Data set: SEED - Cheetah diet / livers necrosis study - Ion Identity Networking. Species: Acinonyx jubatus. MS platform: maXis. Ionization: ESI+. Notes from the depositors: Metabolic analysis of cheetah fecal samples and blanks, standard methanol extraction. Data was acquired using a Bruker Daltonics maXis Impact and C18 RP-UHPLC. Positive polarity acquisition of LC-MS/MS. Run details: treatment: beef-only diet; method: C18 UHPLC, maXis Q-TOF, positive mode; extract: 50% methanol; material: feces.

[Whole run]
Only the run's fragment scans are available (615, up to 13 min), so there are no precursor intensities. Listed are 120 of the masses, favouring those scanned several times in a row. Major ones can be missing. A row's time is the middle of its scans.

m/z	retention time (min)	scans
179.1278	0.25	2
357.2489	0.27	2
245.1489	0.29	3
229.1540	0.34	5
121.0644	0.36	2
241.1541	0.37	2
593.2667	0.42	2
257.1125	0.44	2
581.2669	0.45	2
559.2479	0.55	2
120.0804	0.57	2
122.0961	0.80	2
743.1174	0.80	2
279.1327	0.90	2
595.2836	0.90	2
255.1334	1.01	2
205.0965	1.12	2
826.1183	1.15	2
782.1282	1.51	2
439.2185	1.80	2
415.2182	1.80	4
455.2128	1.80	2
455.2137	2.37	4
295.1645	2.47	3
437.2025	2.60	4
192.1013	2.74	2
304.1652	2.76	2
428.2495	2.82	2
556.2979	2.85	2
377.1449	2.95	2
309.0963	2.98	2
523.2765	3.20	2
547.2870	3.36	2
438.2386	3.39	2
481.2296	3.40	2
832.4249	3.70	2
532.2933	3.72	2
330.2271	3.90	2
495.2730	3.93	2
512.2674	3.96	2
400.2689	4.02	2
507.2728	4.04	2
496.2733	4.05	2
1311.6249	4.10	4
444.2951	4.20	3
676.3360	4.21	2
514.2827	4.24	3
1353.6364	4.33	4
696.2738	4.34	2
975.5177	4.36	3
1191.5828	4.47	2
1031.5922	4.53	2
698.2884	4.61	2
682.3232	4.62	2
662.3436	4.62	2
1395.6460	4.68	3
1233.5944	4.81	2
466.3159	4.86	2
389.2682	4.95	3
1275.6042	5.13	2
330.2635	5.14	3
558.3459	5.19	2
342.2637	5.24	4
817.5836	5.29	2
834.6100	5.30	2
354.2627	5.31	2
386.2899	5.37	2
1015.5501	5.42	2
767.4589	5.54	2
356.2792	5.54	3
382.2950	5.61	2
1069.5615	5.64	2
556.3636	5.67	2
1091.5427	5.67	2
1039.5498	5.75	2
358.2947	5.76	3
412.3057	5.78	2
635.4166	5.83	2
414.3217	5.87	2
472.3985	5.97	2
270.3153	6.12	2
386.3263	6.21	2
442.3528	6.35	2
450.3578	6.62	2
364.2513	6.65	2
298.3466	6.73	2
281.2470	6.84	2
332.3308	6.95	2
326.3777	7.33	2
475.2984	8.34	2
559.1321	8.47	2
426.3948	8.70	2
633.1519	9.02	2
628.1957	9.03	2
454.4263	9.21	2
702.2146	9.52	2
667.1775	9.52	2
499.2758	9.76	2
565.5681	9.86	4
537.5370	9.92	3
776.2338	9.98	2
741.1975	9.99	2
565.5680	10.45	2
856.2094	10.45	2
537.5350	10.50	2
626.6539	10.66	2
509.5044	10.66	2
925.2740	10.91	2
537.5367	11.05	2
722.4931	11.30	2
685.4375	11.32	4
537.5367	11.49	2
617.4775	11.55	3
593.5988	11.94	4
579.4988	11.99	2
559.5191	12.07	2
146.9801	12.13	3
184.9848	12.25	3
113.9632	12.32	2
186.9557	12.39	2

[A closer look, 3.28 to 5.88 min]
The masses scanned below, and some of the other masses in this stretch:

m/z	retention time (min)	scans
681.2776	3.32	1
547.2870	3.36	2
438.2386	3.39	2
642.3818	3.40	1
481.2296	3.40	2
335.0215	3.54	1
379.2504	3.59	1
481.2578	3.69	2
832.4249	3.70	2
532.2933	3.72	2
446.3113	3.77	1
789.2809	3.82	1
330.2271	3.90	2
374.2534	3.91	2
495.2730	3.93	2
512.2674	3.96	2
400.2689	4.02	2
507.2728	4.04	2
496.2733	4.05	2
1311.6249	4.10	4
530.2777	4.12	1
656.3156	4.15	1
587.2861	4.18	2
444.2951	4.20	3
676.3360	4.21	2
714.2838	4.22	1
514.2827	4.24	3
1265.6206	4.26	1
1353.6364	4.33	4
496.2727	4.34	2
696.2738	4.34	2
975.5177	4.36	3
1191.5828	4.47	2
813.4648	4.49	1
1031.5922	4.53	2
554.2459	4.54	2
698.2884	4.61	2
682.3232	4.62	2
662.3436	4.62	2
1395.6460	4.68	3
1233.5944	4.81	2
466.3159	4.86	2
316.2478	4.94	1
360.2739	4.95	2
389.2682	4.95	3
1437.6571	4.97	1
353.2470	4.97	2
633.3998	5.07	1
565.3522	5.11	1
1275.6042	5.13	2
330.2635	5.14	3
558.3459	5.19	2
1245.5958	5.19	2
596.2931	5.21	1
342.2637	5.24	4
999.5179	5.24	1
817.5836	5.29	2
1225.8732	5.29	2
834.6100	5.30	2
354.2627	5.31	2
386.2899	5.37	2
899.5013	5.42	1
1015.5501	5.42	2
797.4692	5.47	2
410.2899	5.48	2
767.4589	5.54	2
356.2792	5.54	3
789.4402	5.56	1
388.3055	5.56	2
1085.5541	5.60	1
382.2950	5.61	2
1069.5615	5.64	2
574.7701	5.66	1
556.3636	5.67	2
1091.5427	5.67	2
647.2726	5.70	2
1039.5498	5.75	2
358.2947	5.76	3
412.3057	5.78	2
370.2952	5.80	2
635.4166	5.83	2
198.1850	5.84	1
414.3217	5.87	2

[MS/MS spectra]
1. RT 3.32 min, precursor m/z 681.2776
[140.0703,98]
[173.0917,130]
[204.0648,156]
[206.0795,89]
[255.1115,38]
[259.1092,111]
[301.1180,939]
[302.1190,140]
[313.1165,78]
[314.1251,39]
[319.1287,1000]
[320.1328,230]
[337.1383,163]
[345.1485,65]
Low-mass fragments fit 173.0917 C7H13N2O3+, 140.0703 C7H10NO2+. No formula scored well. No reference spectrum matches.

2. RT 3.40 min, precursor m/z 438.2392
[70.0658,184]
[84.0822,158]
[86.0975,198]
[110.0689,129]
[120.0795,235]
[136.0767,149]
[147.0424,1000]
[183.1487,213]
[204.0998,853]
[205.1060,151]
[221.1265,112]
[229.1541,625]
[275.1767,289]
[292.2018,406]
[M+H]+ of C25H31N3O4, probably Dicoumaroyl Spermidine, O=C(C=Cc1ccc(O)cc1)NCCCCNCCCNC(=O)C=Cc1ccc(O)cc1. Confidence 0.78.
Structure candidates for C25H31N3O4 [M+H]+, most likely first:
  0.78 Dicoumaroyl Spermidine, O=C(C=Cc1ccc(O)cc1)NCCCCNCCCNC(=O)C=Cc1ccc(O)cc1
  0.22 not listed
Assigned peaks:
  m/z 70.0658 C4H8N+
  m/z 120.0795 C8H10N+
  m/z 147.0424 C7H5N3O+•
  m/z 183.1487 C10H19N2O+
  m/z 229.1541 C11H21N2O3+
  m/z 292.2018 C16H26N3O2+ (loss of C9H6O2)

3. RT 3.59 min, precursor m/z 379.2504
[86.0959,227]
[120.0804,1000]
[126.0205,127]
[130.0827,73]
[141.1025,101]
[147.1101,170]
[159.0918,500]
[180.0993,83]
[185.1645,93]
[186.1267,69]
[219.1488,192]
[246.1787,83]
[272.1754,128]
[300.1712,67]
Low-mass fragments fit 141.1025 C7H13N2O+, 120.0804 C8H10N+, 86.0959 C5H12N+. Possible markers: 120.0804 (phenylalanine immonium), 86.0959 (leucine or isoleucine immonium). Formula candidates: C22H36ClN2O+, score 0.09. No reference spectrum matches.

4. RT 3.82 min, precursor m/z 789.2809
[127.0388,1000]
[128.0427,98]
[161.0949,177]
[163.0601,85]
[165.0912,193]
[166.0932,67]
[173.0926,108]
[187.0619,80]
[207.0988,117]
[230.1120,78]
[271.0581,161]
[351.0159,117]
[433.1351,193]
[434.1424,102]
Low-mass fragments fit 165.0912 C10H13O2+, 127.0388 C6H7O3+. No formula scored well. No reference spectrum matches.

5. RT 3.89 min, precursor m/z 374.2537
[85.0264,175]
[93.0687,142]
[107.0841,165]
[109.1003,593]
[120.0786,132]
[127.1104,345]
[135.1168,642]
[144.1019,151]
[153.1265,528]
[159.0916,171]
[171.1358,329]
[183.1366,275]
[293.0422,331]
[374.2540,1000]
Ion C19H36NO6+, likely [M+H]+ of C19H35NO6; structure open. A better scan would help confirm this. Confidence 0.75.
Assigned peaks:
  m/z 93.0687 C7H9+
  m/z 109.1003 C8H13+
  m/z 135.1168 C10H15+
  m/z 144.1019 C7H14NO2+
  m/z 153.1265 C10H17O+
  m/z 183.1366 C11H19O2+ (loss of C8H17NO4)
  m/z 374.2540 precursor

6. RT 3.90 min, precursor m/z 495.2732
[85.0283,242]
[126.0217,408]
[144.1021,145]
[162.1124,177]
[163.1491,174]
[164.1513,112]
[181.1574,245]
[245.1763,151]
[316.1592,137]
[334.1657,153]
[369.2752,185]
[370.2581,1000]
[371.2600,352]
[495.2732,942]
Ion C22H43N2O8S+, likely [M+H]+ of C22H42N2O8S; structure open. Confidence 0.85.
Structure candidates for C22H42N2O8S [M+H]+, most likely first:
  0.21 C[N+](C)(C)CC(CC(=O)[O-])OC(=O)CCCCCCCCCCCC(=O)NCCS(=O)(=O)O (in silico)
  0.79 not listed
Assigned peaks:
  m/z 85.0283 C4H5O2+
  m/z 126.0217 C2H8NO3S+
  m/z 144.1021 C7H14NO2+
  m/z 162.1124 C7H16NO3+
  m/z 181.1574 C12H21O+
  m/z 245.1763 C16H23NO+•
  m/z 334.1657 C15H28NO5S+ (loss of C7H15NO3)
  m/z 369.2752 C20H37N2O4+ (loss of C2H6O4S)
  m/z 370.2581 C20H36NO5+ (loss of C2H7NO3S)
  m/z 495.2732 precursor

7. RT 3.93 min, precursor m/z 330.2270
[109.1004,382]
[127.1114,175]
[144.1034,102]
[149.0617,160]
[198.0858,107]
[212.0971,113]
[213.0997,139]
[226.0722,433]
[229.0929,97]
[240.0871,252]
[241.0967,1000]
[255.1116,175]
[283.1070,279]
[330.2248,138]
Ion formula C17H32NO5+; adduct and structure open. A better scan would help confirm this. Some main peaks are unassigned, so the spectrum may be mixed.

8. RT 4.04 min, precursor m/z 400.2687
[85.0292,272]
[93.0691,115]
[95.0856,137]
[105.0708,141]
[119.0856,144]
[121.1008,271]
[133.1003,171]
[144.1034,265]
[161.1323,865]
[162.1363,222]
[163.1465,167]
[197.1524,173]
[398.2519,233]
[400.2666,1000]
Tentative composition C21H38NO6+. Confidence 0.75.
Assigned peaks:
  m/z 93.0691 C7H9+
  m/z 95.0856 C7H11+
  m/z 119.0856 C9H11+
  m/z 121.1008 C9H13+
  m/z 133.1003 C10H13+
  m/z 161.1323 C12H17+
  m/z 197.1524 C12H21O2+
  m/z 400.2666 precursor

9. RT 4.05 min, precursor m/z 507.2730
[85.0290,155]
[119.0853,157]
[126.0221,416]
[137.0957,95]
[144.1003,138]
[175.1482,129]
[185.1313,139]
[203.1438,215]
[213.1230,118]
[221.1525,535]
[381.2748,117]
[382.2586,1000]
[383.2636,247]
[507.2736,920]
Tentative composition C23H43N2O8S+. Confidence 0.51.
Assigned peaks:
  m/z 85.0290 C4H5O2+
  m/z 119.0853 C9H11+
  m/z 126.0221 C2H8NO3S+
  m/z 137.0957 C9H13O+
  m/z 175.1482 C13H19+
  m/z 185.1313 C14H17+
  m/z 213.1230 C10H17N2O3+
  m/z 221.1525 C14H21O2+
  m/z 381.2748 C21H37N2O4+ (loss of C2H6O4S)
  m/z 382.2586 C21H36NO5+ (loss of C2H7NO3S)
  m/z 507.2736 precursor

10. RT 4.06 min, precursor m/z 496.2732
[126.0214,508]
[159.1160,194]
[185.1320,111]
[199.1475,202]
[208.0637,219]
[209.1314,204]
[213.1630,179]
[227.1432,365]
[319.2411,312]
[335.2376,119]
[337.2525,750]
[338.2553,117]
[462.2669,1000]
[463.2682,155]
Tentative composition C26H42NO6S+. Confidence 0.77.
Assigned peaks:
  m/z 126.0214 C2H8NO3S+
  m/z 159.1160 C12H15+
  m/z 185.1320 C14H17+
  m/z 199.1475 C15H19+
  m/z 208.0637 C7H14NO4S+
  m/z 209.1314 C16H17+
  m/z 213.1630 C16H21+
  m/z 227.1432 C16H19O+
  m/z 319.2411 C24H31+
  m/z 337.2525 C24H33O+

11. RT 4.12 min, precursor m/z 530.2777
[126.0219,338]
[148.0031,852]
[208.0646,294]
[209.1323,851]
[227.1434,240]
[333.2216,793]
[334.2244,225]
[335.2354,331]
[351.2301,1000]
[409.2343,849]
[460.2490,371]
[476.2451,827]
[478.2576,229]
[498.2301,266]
Tentative composition C26H44NO8S+. This ion alone may not settle the call. Confidence 0.69.
Assigned peaks:
  m/z 126.0219 C2H8NO3S+
  m/z 209.1323 C16H17+
  m/z 227.1434 C16H19O+
  m/z 333.2216 C24H29O+
  m/z 335.2354 C24H31O+
  m/z 351.2301 C24H31O2+
  m/z 476.2451 C26H38NO5S+ (loss of 3 H2O)

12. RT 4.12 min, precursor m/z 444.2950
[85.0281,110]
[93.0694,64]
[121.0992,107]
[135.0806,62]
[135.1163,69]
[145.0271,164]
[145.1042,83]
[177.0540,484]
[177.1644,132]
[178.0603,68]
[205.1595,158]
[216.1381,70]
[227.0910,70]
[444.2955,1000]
Low-mass fragments fit 135.1163 C10H15+, 135.0806 C9H11O+, 93.0694 C7H9+, 85.0281 C4H5O2+. No formula scored well. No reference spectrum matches.

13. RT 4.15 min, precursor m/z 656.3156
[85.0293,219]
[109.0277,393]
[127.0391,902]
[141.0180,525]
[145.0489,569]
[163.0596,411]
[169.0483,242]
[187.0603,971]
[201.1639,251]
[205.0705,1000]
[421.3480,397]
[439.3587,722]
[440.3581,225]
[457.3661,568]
Low-mass fragments fit 127.0391 C6H7O3+. No formula scored well. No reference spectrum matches.

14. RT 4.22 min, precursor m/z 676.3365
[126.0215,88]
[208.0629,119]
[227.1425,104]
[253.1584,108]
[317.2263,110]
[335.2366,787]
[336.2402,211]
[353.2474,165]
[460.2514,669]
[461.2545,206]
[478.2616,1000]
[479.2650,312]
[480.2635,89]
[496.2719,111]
Ion C32H54NO12S+, likely [M+H]+ of C32H53NO12S; structure open. Confidence 0.83. Class: Steroids and steroid derivatives.
Assigned peaks:
  m/z 126.0215 C2H8NO3S+
  m/z 208.0629 C7H14NO4S+
  m/z 227.1425 C16H19O+
  m/z 253.1584 C18H21O+
  m/z 317.2263 C24H29+
  m/z 335.2366 C24H31O+
  m/z 353.2474 C24H33O2+
  m/z 460.2514 C22H38NO9+
  m/z 496.2719 C26H42NO6S+ (loss of C6H12O6)

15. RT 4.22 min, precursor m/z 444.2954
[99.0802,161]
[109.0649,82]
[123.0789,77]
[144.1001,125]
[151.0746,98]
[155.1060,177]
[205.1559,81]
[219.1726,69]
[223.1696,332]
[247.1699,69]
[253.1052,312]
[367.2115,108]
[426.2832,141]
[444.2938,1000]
Tentative composition C23H42NO7+. Confidence 0.59.
Assigned peaks:
  m/z 99.0802 C6H11O+
  m/z 109.0649 C7H9O+
  m/z 151.0746 C9H11O2+
  m/z 155.1060 C9H15O2+
  m/z 219.1726 C15H23O+
  m/z 223.1696 C14H23O2+
  m/z 367.2115 C20H31O6+
  m/z 426.2832 C23H40NO6+ (loss of H2O)
  m/z 444.2938 precursor

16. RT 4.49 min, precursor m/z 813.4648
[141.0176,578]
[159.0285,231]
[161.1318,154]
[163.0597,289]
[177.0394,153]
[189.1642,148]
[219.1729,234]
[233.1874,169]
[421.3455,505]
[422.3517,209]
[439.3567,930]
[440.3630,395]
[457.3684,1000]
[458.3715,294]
Tentatively Kudzusaponin SA1, CC1(C)CC2C3=CCC4C5(C)CCC(OC6OC(C(=O)O)C(O)C(O)C6OC6OC(CO)C(O)C(O)C6O)C(C)(CO)C5CCC4(C)C3(C)CCC2(C)C(O)C1O or a related isomer (C42H68O15, [M+H]+). Confidence 0.52.
Structure candidates for C42H68O15 [M+H]+, most likely first:
  0.35 Kudzusaponin SA1, CC1(C)CC2C3=CCC4C5(C)CCC(OC6OC(C(=O)O)C(O)C(O)C6OC6OC(CO)C(O)C(O)C6O)C(C)(CO)C5CCC4(C)C3(C)CCC2(C)C(O)C1O
  0.04 CC1(CO)CCC2(CO)C(O)CC3(C)C(=CCC4C5(C)CCC(OC6OC(C(=O)O)C(O)C(OC7OC(CO)C(O)C(O)C7O)C6O)C(C)(C)C5CCC43C)C2C1
  0.04 CC1(CO)CC(O)C2(C)CCC3(C)C(=CCC4C5(C)CCC(OC6OC(C(=O)O)C(O)C(O)C6OC6OC(CO)C(O)C(O)C6O)C(C)(CO)C5CCC43C)C2C1
  0.57 not listed
Assigned peaks:
  m/z 141.0176 C6H5O4+
  m/z 159.0285 C6H7O5+
  m/z 161.1318 C12H17+
  m/z 163.0597 C6H11O5+
  m/z 177.0394 C6H9O6+
  m/z 189.1642 C14H21+
  m/z 219.1729 C15H23O+
  m/z 421.3455 C30H45O+
  m/z 439.3567 C30H47O2+
  m/z 457.3684 C30H49O3+

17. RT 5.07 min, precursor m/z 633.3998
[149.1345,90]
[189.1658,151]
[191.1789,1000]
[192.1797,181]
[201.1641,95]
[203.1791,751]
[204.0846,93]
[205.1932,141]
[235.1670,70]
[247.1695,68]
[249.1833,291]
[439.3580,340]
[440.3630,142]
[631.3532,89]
[M+H]+ of C36H56O9; probably Calenduloside E, CC1(C)CCC2(C(=O)O)CCC3(C)C(=CCC4C5(C)CCC(OC6OC(C(=O)O)C(O)C(O)C6O)C(C)(C)C5CCC43C)C2C1 or a near isomer. Confidence 0.77. Class: Prenol lipids.
Assigned peaks:
  m/z 191.1789 C14H23+
  m/z 201.1641 C15H21+
  m/z 203.1791 C15H23+
  m/z 247.1695 C16H23O2+
  m/z 249.1833 C16H25O2+
  m/z 439.3580 C30H47O2+ (loss of C6H10O7)

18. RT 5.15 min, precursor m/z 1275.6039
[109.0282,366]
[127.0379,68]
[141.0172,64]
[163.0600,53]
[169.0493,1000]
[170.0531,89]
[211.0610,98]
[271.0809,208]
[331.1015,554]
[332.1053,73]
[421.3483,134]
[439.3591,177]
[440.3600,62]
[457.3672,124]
[M+H]+ of C61H94O28; probably Soyasaponin Af, CC(=O)OCC1OC(OC2C(O)COC(OC3C(O)C(C)(C)CC4C5=CCC6C7(C)CCC(OC8OC(C(=O)O)C(O)C(O)C8OC8OC(CO)C(O)C(O)C8O)C(C)(CO)C7CCC6(C)C5(C)CCC43C)C2O)C(OC(C)=O)C(OC(C)=O)C1OC(C)=O or a near isomer. Confidence 0.78. Class: Organooxygen compounds.
Assigned peaks:
  m/z 109.0282 C6H5O2+
  m/z 127.0379 C6H7O3+
  m/z 141.0172 C6H5O4+
  m/z 163.0600 C6H11O5+
  m/z 169.0493 C8H9O4+
  m/z 271.0809 C12H15O7+
  m/z 331.1015 C14H19O9+
  m/z 457.3672 C30H49O3+

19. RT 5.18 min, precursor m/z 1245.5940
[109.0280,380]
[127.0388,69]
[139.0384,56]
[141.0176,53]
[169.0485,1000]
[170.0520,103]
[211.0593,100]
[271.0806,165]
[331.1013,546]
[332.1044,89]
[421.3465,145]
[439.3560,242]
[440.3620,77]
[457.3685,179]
Tentatively Soyasaponin Ah, CC(=O)OCC1OC(OC2C(O)COC(OC3C(O)C(C)(C)CC4C5=CCC6C7(C)CCC(OC8OC(C(=O)O)C(O)C(O)C8OC8OCC(O)C(O)C8O)C(C)(CO)C7CCC6(C)C5(C)CCC43C)C2O)C(OC(C)=O)C(OC(C)=O)C1OC(C)=O or a related isomer (C60H92O27, [M+H]+). Confidence 0.69. Class: Prenol lipids.
Assigned peaks:
  m/z 109.0280 C6H5O2+
  m/z 127.0388 C6H7O3+
  m/z 139.0384 C7H7O3+
  m/z 141.0176 C6H5O4+
  m/z 169.0485 C8H9O4+
  m/z 211.0593 C10H11O5+
  m/z 271.0806 C12H15O7+
  m/z 331.1013 C14H19O9+
  m/z 421.3465 C30H45O+
  m/z 439.3560 C30H47O2+
  m/z 457.3685 C30H49O3+

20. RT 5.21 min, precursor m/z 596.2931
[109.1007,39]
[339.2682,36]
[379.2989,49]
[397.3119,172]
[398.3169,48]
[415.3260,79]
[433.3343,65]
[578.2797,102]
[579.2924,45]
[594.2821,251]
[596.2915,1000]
Neutral losses: H2O to 578.2797. Low-mass fragments fit 109.1007 C8H13+. No formula scored well. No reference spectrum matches.

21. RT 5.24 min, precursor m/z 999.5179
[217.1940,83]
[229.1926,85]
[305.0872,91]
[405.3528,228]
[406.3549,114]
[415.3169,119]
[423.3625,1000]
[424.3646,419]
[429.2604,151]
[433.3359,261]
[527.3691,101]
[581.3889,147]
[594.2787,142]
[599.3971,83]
Tentative composition C50H79O20+. A better scan would help confirm this. Confidence 0.75.
Assigned peaks:
  m/z 217.1940 C16H25+
  m/z 305.0872 C12H17O9+
  m/z 405.3528 C30H45+
  m/z 423.3625 C30H47O+
  m/z 429.2604 C26H37O5+
  m/z 581.3889 C29H57O11+
  m/z 599.3971 C29H59O12+

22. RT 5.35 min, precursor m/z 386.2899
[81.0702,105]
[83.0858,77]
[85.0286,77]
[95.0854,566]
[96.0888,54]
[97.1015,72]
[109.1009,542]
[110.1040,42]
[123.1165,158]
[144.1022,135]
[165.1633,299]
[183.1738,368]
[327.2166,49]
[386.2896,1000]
Ion C21H40NO5+, likely [M+H]+ of C21H39NO5; structure open. Confidence 0.85.
Assigned peaks:
  m/z 81.0702 C6H9+
  m/z 83.0858 C6H11+
  m/z 85.0286 C4H5O2+
  m/z 95.0854 C7H11+
  m/z 97.1015 C7H13+
  m/z 109.1009 C8H13+
  m/z 123.1165 C9H15+
  m/z 144.1022 C7H14NO2+
  m/z 165.1633 C12H21+
  m/z 183.1738 C12H23O+
  m/z 327.2166 C18H31O5+ (loss of C3H9N)
  m/z 386.2896 precursor

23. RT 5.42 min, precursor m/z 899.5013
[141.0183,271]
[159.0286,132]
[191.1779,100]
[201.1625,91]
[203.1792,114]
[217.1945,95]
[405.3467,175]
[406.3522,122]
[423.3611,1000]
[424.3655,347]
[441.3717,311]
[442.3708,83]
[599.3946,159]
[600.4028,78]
Tentatively CC1(C)CC(O)C2(C)CCC3(C)C(=CCC4C5(C)CCC(OC6OC(C(=O)O)C(O)C(O)C6OC6OCC(O)C(O)C6OC6OCC(O)C(O)C6O)C(C)(CO)C5CCC43C)C2C1 or a related isomer (C46H74O17, [M+H]+). Confidence 0.50.
Structure candidates for C46H74O17 [M+H]+, most likely first:
  0.25 CC1(C)CC(O)C2(C)CCC3(C)C(=CCC4C5(C)CCC(OC6OC(C(=O)O)C(O)C(O)C6OC6OCC(O)C(O)C6OC6OCC(O)C(O)C6O)C(C)(CO)C5CCC43C)C2C1
  0.75 not listed
Assigned peaks:
  m/z 141.0183 C6H5O4+
  m/z 159.0286 C6H7O5+
  m/z 201.1625 C15H21+
  m/z 203.1792 C15H23+
  m/z 217.1945 C16H25+
  m/z 423.3611 C30H47O+
  m/z 441.3717 C30H49O2+
  m/z 599.3946 C36H55O7+

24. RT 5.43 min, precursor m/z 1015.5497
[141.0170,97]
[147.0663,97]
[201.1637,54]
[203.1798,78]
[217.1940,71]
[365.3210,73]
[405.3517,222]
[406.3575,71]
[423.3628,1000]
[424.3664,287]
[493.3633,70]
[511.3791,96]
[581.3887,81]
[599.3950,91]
Ion C51H83O20+, likely [M+H]+ of C51H82O20; structure open. Confidence 0.89.
Assigned peaks:
  m/z 141.0170 C6H5O4+
  m/z 201.1637 C15H21+
  m/z 203.1798 C15H23+
  m/z 217.1940 C16H25+
  m/z 365.3210 C27H41+
  m/z 405.3517 C30H45+
  m/z 423.3628 C30H47O+
  m/z 511.3791 C33H51O4+
  m/z 581.3887 C29H57O11+
  m/z 599.3950 C36H55O7+

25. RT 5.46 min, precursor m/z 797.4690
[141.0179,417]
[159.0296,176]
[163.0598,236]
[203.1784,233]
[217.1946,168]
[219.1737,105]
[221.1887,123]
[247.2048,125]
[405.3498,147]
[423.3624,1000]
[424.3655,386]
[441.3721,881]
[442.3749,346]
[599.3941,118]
Tentatively Soyasaponin III, CC1(C)CC(O)C2(C)CCC3(C)C(=CCC4C5(C)CCC(OC6OC(C(=O)O)C(O)C(O)C6OC6OC(CO)C(O)C(O)C6O)C(C)(CO)C5CCC43C)C2C1 or a related isomer (C42H68O14, [M+H]+). Confidence 0.69. Class: Prenol lipids.
Assigned peaks:
  m/z 141.0179 C6H5O4+
  m/z 163.0598 C6H11O5+
  m/z 203.1784 C15H23+
  m/z 217.1946 C16H25+
  m/z 219.1737 C15H23O+
  m/z 221.1887 C15H25O+
  m/z 247.2048 C17H27O+
  m/z 405.3498 C30H45+
  m/z 423.3624 C30H47O+
  m/z 441.3721 C30H49O2+
  m/z 599.3941 C36H55O7+ (loss of C6H14O7)

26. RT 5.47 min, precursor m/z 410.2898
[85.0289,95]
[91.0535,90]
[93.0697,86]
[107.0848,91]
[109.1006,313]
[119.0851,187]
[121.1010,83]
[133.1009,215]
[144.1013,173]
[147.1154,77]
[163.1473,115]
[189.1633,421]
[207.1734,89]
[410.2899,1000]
Ion C23H40NO5+, likely [M+H]+ of C23H39NO5; structure open. Confidence 0.79.
Assigned peaks:
  m/z 85.0289 C4H5O2+
  m/z 91.0535 C7H7+
  m/z 93.0697 C7H9+
  m/z 107.0848 C8H11+
  m/z 109.1006 C8H13+
  m/z 119.0851 C9H11+
  m/z 121.1010 C9H13+
  m/z 133.1009 C10H13+
  m/z 144.1013 C7H14NO2+
  m/z 163.1473 C12H19+
  m/z 189.1633 C14H21+
  m/z 207.1734 C14H23O+
  m/z 410.2899 precursor

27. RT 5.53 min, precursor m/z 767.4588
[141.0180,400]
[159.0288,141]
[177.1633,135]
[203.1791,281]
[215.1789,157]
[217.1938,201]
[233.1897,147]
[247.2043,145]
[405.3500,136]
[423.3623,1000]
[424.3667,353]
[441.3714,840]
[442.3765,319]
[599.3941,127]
[M+H]+ of C41H66O13; probably Soyasaponin IV, CC1(C)CC(O)C2(C)CCC3(C)C(=CCC4C5(C)CCC(OC6OC(C(=O)O)C(O)C(O)C6OC6OCC(O)C(O)C6O)C(C)(CO)C5CCC43C)C2C1 or a near isomer. Confidence 0.85.
Structure candidates for C41H66O13 [M+H]+, most likely first:
  0.31 Soyasaponin IV, CC1(C)CC(O)C2(C)CCC3(C)C(=CCC4C5(C)CCC(OC6OC(C(=O)O)C(O)C(O)C6OC6OCC(O)C(O)C6O)C(C)(CO)C5CCC43C)C2C1
  0.05 CC1(C)CC(O)C2(C)CCC3(C)C(=CCC4C5(C)CCC(OC6OC(C(=O)O)C(O)C(O)C6OC6OC(CO)C(O)C6O)C(C)(CO)C5CCC43C)C2C1
  0.64 not listed
Assigned peaks:
  m/z 141.0180 C6H5O4+
  m/z 159.0288 C6H7O5+
  m/z 177.1633 C13H21+
  m/z 203.1791 C15H23+
  m/z 215.1789 C16H23+
  m/z 217.1938 C16H25+
  m/z 233.1897 C16H25O+
  m/z 247.2043 C17H27O+
  m/z 405.3500 C30H45+
  m/z 423.3623 C30H47O+
  m/z 441.3714 C30H49O2+
  m/z 599.3941 C36H55O7+ (loss of C5H12O6)

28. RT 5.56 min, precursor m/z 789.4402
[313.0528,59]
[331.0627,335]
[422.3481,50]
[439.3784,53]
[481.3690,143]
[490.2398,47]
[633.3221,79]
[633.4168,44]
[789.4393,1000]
Appears at about the same time as scan 27, and the two masses fit one molecule, C41H66O13, as [M+H]+ there and [M+Na]+ here. [M+Na]+ of C41H66O13; probably Soyasaponin IV, CC1(C)CC(O)C2(C)CCC3(C)C(=CCC4C5(C)CCC(OC6OC(C(=O)O)C(O)C(O)C6OC6OCC(O)C(O)C6O)C(C)(CO)C5CCC43C)C2C1 or a near isomer. Confidence 0.75.
Structure candidates for C41H66O13 [M+Na]+, most likely first:
  0.22 Soyasaponin IV, CC1(C)CC(O)C2(C)CCC3(C)C(=CCC4C5(C)CCC(OC6OC(C(=O)O)C(O)C(O)C6OC6OCC(O)C(O)C6O)C(C)(CO)C5CCC43C)C2C1
  0.78 not listed
Assigned peaks:
  m/z 313.0528 C11H14NaO9+
  m/z 331.0627 C11H16NaO10+
  m/z 439.3784 C27H51O4+
  m/z 481.3690 C32H49O3+
  m/z 789.4393 precursor

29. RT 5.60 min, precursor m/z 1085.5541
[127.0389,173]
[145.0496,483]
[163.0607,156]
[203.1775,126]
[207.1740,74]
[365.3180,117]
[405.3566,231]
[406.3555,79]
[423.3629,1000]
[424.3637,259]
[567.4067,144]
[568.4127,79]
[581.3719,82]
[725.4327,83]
Tentatively CC1=C(O)C(=O)CC(OC2CC(C)(C)CC3C4=CCC5C6(C)CCC(OC7OC(C(=O)O)C(O)C(O)C7OC7OC(CO)C(O)C(O)C7OC7OC(CO)C(O)C(O)C7O)C(C)(CO)C6CCC5(C)C4(C)CCC23C)O1 or a related isomer (C54H84O22, [M+H]+). Confidence 0.69. Class: Prenol lipids.
Assigned peaks:
  m/z 127.0389 C6H7O3+
  m/z 145.0496 C6H9O4+
  m/z 163.0607 C6H11O5+
  m/z 207.1740 C14H23O+
  m/z 365.3180 C27H41+
  m/z 405.3566 C23H49O5+
  m/z 423.3629 C30H47O+
  m/z 725.4327 C35H65O15+

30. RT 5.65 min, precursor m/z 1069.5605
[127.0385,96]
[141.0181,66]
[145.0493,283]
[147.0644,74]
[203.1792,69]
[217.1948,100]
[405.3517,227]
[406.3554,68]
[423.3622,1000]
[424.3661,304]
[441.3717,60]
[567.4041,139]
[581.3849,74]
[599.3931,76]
[M+H]+ of C54H84O21; probably Soyasaponin bg, CC1=C(O)C(=O)CC(OC2CC(C)(C)CC3C4=CCC5C6(C)CCC(OC7OC(C(=O)O)C(O)C(O)C7OC7OC(CO)C(O)C(O)C7OC7OC(C)C(O)C(O)C7O)C(C)(CO)C6CCC5(C)C4(C)CCC23C)O1 or a near isomer. Confidence 0.72.
Assigned peaks:
  m/z 127.0385 C6H7O3+
  m/z 141.0181 C6H5O4+
  m/z 145.0493 C6H9O4+
  m/z 147.0644 C6H11O4+
  m/z 203.1792 C15H23+
  m/z 217.1948 C16H25+
  m/z 405.3517 C30H45+
  m/z 423.3622 C30H47O+
  m/z 441.3717 C30H49O2+
  m/z 599.3931 C36H55O7+

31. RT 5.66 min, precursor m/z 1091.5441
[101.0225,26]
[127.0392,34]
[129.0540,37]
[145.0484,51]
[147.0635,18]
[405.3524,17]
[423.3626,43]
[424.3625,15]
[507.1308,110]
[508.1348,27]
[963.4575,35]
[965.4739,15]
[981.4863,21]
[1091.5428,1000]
Appears at about the same time as scan 30, and the two masses fit one molecule, C54H84O21, as [M+H]+ there and [M+Na]+ here. Tentatively Soyasaponin bg, CC1=C(O)C(=O)CC(OC2CC(C)(C)CC3C4=CCC5C6(C)CCC(OC7OC(C(=O)O)C(O)C(O)C7OC7OC(CO)C(O)C(O)C7OC7OC(C)C(O)C(O)C7O)C(C)(CO)C6CCC5(C)C4(C)CCC23C)O1 or a related isomer (C54H84O21, [M+Na]+). A better scan would help confirm this. Confidence 0.69.
Structure candidates for C54H84O21 [M+Na]+, most likely first:
  0.30 Soyasaponin bg, CC1=C(O)C(=O)CC(OC2CC(C)(C)CC3C4=CCC5C6(C)CCC(OC7OC(C(=O)O)C(O)C(O)C7OC7OC(CO)C(O)C(O)C7OC7OC(C)C(O)C(O)C7O)C(C)(CO)C6CCC5(C)C4(C)CCC23C)O1
  0.70 not listed
Assigned peaks:
  m/z 101.0225 C4H5O3+
  m/z 127.0392 C6H7O3+
  m/z 129.0540 C6H9O3+
  m/z 145.0484 C6H9O4+
  m/z 405.3524 C30H45+
  m/z 423.3626 C30H47O+
  m/z 981.4863 C53H73O17+
  m/z 1091.5428 precursor

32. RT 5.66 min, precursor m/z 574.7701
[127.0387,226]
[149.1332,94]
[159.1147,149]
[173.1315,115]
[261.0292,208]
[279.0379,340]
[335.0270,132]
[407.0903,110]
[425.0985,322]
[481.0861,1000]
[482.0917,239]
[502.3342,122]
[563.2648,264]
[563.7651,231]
Low-mass fragments fit 173.1315 C13H17+, 127.0387 C6H7O3+. No formula scored well. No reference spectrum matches.

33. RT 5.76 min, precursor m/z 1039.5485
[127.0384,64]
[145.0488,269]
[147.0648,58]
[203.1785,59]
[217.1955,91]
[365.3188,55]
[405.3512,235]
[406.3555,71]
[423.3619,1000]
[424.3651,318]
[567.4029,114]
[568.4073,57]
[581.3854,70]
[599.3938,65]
[M+H]+ of C53H82O20; probably 3-Rha(1-2)Ara(1-2)GluA-22-DDMP Soyasaponenol B (NMR), CC1=C(O)C(=O)CC(OC2CC(C)(C)CC3C4=CCC5C6(C)CCC(OC7OC(C(=O)O)C(O)C(O)C7OC7OCC(O)C(O)C7OC7OC(C)C(O)C(O)C7O)C(C)(CO)C6CCC5(C)C4(C)CCC23C)O1 or a near isomer. Confidence 0.80. Class: Organooxygen compounds.
Assigned peaks:
  m/z 127.0384 C6H7O3+
  m/z 145.0488 C6H9O4+
  m/z 147.0648 C6H11O4+
  m/z 203.1785 C15H23+
  m/z 217.1955 C16H25+
  m/z 365.3188 C27H41+
  m/z 405.3512 C30H45+
  m/z 423.3619 C30H47O+
  m/z 599.3938 C36H55O7+

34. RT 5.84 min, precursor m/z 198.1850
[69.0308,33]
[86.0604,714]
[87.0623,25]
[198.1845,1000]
Ion C12H24NO+, likely [M+H]+ of C12H23NO; structure open. Confidence 0.87.
Structure candidates for C12H23NO [M+H]+, most likely first:
  0.35 N-Octyl-2-pyrrolidone, CCCCCCCCN1CCCC1=O
  0.05 N-octylbut-2-enamide, CC=CC(=O)NCCCCCCCC
  0.60 not listed
Assigned peaks:
  m/z 86.0604 C4H8NO+ (loss of C8H16)
  m/z 198.1845 precursor

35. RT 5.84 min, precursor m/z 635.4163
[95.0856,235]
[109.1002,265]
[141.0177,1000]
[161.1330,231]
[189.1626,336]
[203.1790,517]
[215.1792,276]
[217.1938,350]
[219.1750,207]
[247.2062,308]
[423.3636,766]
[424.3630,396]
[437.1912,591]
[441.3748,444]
Ion C36H59O9+, likely [M+H]+ of C36H58O9; structure open. Confidence 0.84.
Structure candidates for C36H58O9 [M+H]+, most likely first:
  0.16 soyasapogenol B 3-O-beta-glucuronide, CC1(C)CC(O)C2(C)CCC3(C)C(=CCC4C5(C)CCC(OC6OC(C(=O)O)C(O)C(O)C6O)C(C)(CO)C5CCC43C)C2C1
  0.84 not listed
Assigned peaks:
  m/z 95.0856 C7H11+
  m/z 109.1002 C8H13+
  m/z 141.0177 C6H5O4+
  m/z 161.1330 C12H17+
  m/z 189.1626 C14H21+
  m/z 203.1790 C15H23+
  m/z 215.1792 C16H23+
  m/z 217.1938 C16H25+
  m/z 219.1750 C15H23O+
  m/z 247.2062 C17H27O+

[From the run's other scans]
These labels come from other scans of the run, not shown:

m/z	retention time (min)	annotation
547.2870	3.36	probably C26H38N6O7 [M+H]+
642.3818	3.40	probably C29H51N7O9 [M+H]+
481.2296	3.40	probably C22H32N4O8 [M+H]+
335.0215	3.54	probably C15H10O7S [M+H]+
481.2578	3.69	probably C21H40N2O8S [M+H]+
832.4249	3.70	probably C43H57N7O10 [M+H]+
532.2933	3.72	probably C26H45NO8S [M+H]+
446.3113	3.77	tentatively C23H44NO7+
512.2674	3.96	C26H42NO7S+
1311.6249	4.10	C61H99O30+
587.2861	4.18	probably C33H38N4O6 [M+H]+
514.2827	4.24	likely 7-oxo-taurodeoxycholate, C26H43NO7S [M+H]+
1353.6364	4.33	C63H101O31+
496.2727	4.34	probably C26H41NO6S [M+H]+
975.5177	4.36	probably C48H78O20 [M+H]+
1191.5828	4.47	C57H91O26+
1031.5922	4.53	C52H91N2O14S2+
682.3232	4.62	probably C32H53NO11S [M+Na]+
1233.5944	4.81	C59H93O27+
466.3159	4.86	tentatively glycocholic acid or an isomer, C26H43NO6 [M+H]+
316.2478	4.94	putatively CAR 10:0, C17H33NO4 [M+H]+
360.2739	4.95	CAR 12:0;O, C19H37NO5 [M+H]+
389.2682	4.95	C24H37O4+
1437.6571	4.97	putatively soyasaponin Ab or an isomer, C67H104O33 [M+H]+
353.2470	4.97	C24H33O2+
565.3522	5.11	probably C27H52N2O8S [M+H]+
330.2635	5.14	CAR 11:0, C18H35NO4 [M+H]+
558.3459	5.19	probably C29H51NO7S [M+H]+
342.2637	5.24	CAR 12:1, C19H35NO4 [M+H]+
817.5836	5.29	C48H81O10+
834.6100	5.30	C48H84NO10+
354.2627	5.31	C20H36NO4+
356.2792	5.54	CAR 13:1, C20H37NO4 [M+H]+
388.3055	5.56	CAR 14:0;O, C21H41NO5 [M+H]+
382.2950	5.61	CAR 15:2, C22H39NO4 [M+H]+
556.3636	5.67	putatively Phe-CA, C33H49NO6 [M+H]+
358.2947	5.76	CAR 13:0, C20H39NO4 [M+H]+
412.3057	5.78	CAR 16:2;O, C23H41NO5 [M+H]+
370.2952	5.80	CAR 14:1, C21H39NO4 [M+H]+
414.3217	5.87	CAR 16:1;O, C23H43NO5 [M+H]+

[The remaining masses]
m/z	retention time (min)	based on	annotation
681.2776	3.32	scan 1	no label
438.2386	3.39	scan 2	likely Dicoumaroyl Spermidine, C25H31N3O4 [M+H]+
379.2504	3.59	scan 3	no label
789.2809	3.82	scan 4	no label
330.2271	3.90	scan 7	probably C17H32NO5+ (the spectrum may be mixed)
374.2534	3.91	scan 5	probably C19H35NO6 [M+H]+
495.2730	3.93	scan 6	probably C22H42N2O8S [M+H]+
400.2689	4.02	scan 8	tentatively C21H38NO6+
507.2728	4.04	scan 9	tentatively C23H43N2O8S+
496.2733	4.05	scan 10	tentatively C26H42NO6S+
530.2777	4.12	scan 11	tentatively C26H44NO8S+
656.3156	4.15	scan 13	no label
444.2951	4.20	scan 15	tentatively C23H42NO7+
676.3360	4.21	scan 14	probably C32H53NO12S [M+H]+
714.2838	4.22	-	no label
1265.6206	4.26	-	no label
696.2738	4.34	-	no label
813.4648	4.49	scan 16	tentatively Kudzusaponin SA1 or an isomer, C42H68O15 [M+H]+
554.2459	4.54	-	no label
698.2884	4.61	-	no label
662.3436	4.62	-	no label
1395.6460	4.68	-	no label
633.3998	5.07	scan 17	likely Calenduloside E or an isomer, C36H56O9 [M+H]+
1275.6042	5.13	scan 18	likely Soyasaponin Af or an isomer, C61H94O28 [M+H]+
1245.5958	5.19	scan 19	tentatively Soyasaponin Ah or an isomer, C60H92O27 [M+H]+
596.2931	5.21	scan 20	no label
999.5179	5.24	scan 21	tentatively C50H79O20+
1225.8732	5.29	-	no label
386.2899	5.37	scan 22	probably C21H39NO5 [M+H]+
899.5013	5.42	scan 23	tentatively CC1(C)CC(O)C2(C)CCC3(C)C(=CCC4C5(C)CCC(OC6OC(C(=O)O)C(O)C(O)C6OC6OCC(O)C(O)C6OC6OCC(O)C(O)C6O)C(C)(CO)C5CCC43C)C2C1 or an isomer, C46H74O17 [M+H]+
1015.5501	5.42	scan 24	probably C51H82O20 [M+H]+
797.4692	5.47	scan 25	tentatively Soyasaponin III or an isomer, C42H68O14 [M+H]+
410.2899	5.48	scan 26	probably C23H39NO5 [M+H]+
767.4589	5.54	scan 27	likely Soyasaponin IV or an isomer, C41H66O13 [M+H]+
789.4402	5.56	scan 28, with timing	probably [M+Na]+ of the molecule that gives 767.4589 (likely Soyasaponin IV or an isomer)
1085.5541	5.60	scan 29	tentatively CC1=C(O)C(=O)CC(OC2CC(C)(C)CC3C4=CCC5C6(C)CCC(OC7OC(C(=O)O)C(O)C(O)C7OC7OC(CO)C(O)C(O)C7OC7OC(CO)C(O)C(O)C7O)C(C)(CO)C6CCC5(C)C4(C)CCC23C)O1 or an isomer, C54H84O22 [M+H]+
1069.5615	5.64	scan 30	likely Soyasaponin bg or an isomer, C54H84O21 [M+H]+
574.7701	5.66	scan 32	no label
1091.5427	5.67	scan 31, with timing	probably [M+Na]+ of the molecule that gives 1069.5615 (likely Soyasaponin bg or an isomer)
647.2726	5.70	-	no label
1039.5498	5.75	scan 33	likely 3-Rha(1-2)Ara(1-2)GluA-22-DDMP Soyasaponenol B (NMR) or an isomer, C53H82O20 [M+H]+
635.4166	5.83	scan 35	probably C36H58O9 [M+H]+
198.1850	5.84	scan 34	probably C12H23NO [M+H]+

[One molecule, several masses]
- At 5.54 min, 2 masses probably come from one molecule, likely Soyasaponin IV or an isomer (C41H66O13): 767.4589 [M+H]+ and 789.4402 [M+Na]+.
- At 5.64 min, 2 masses probably come from one molecule, likely Soyasaponin bg or an isomer (C54H84O21): 1069.5615 [M+H]+ and 1091.5427 [M+Na]+.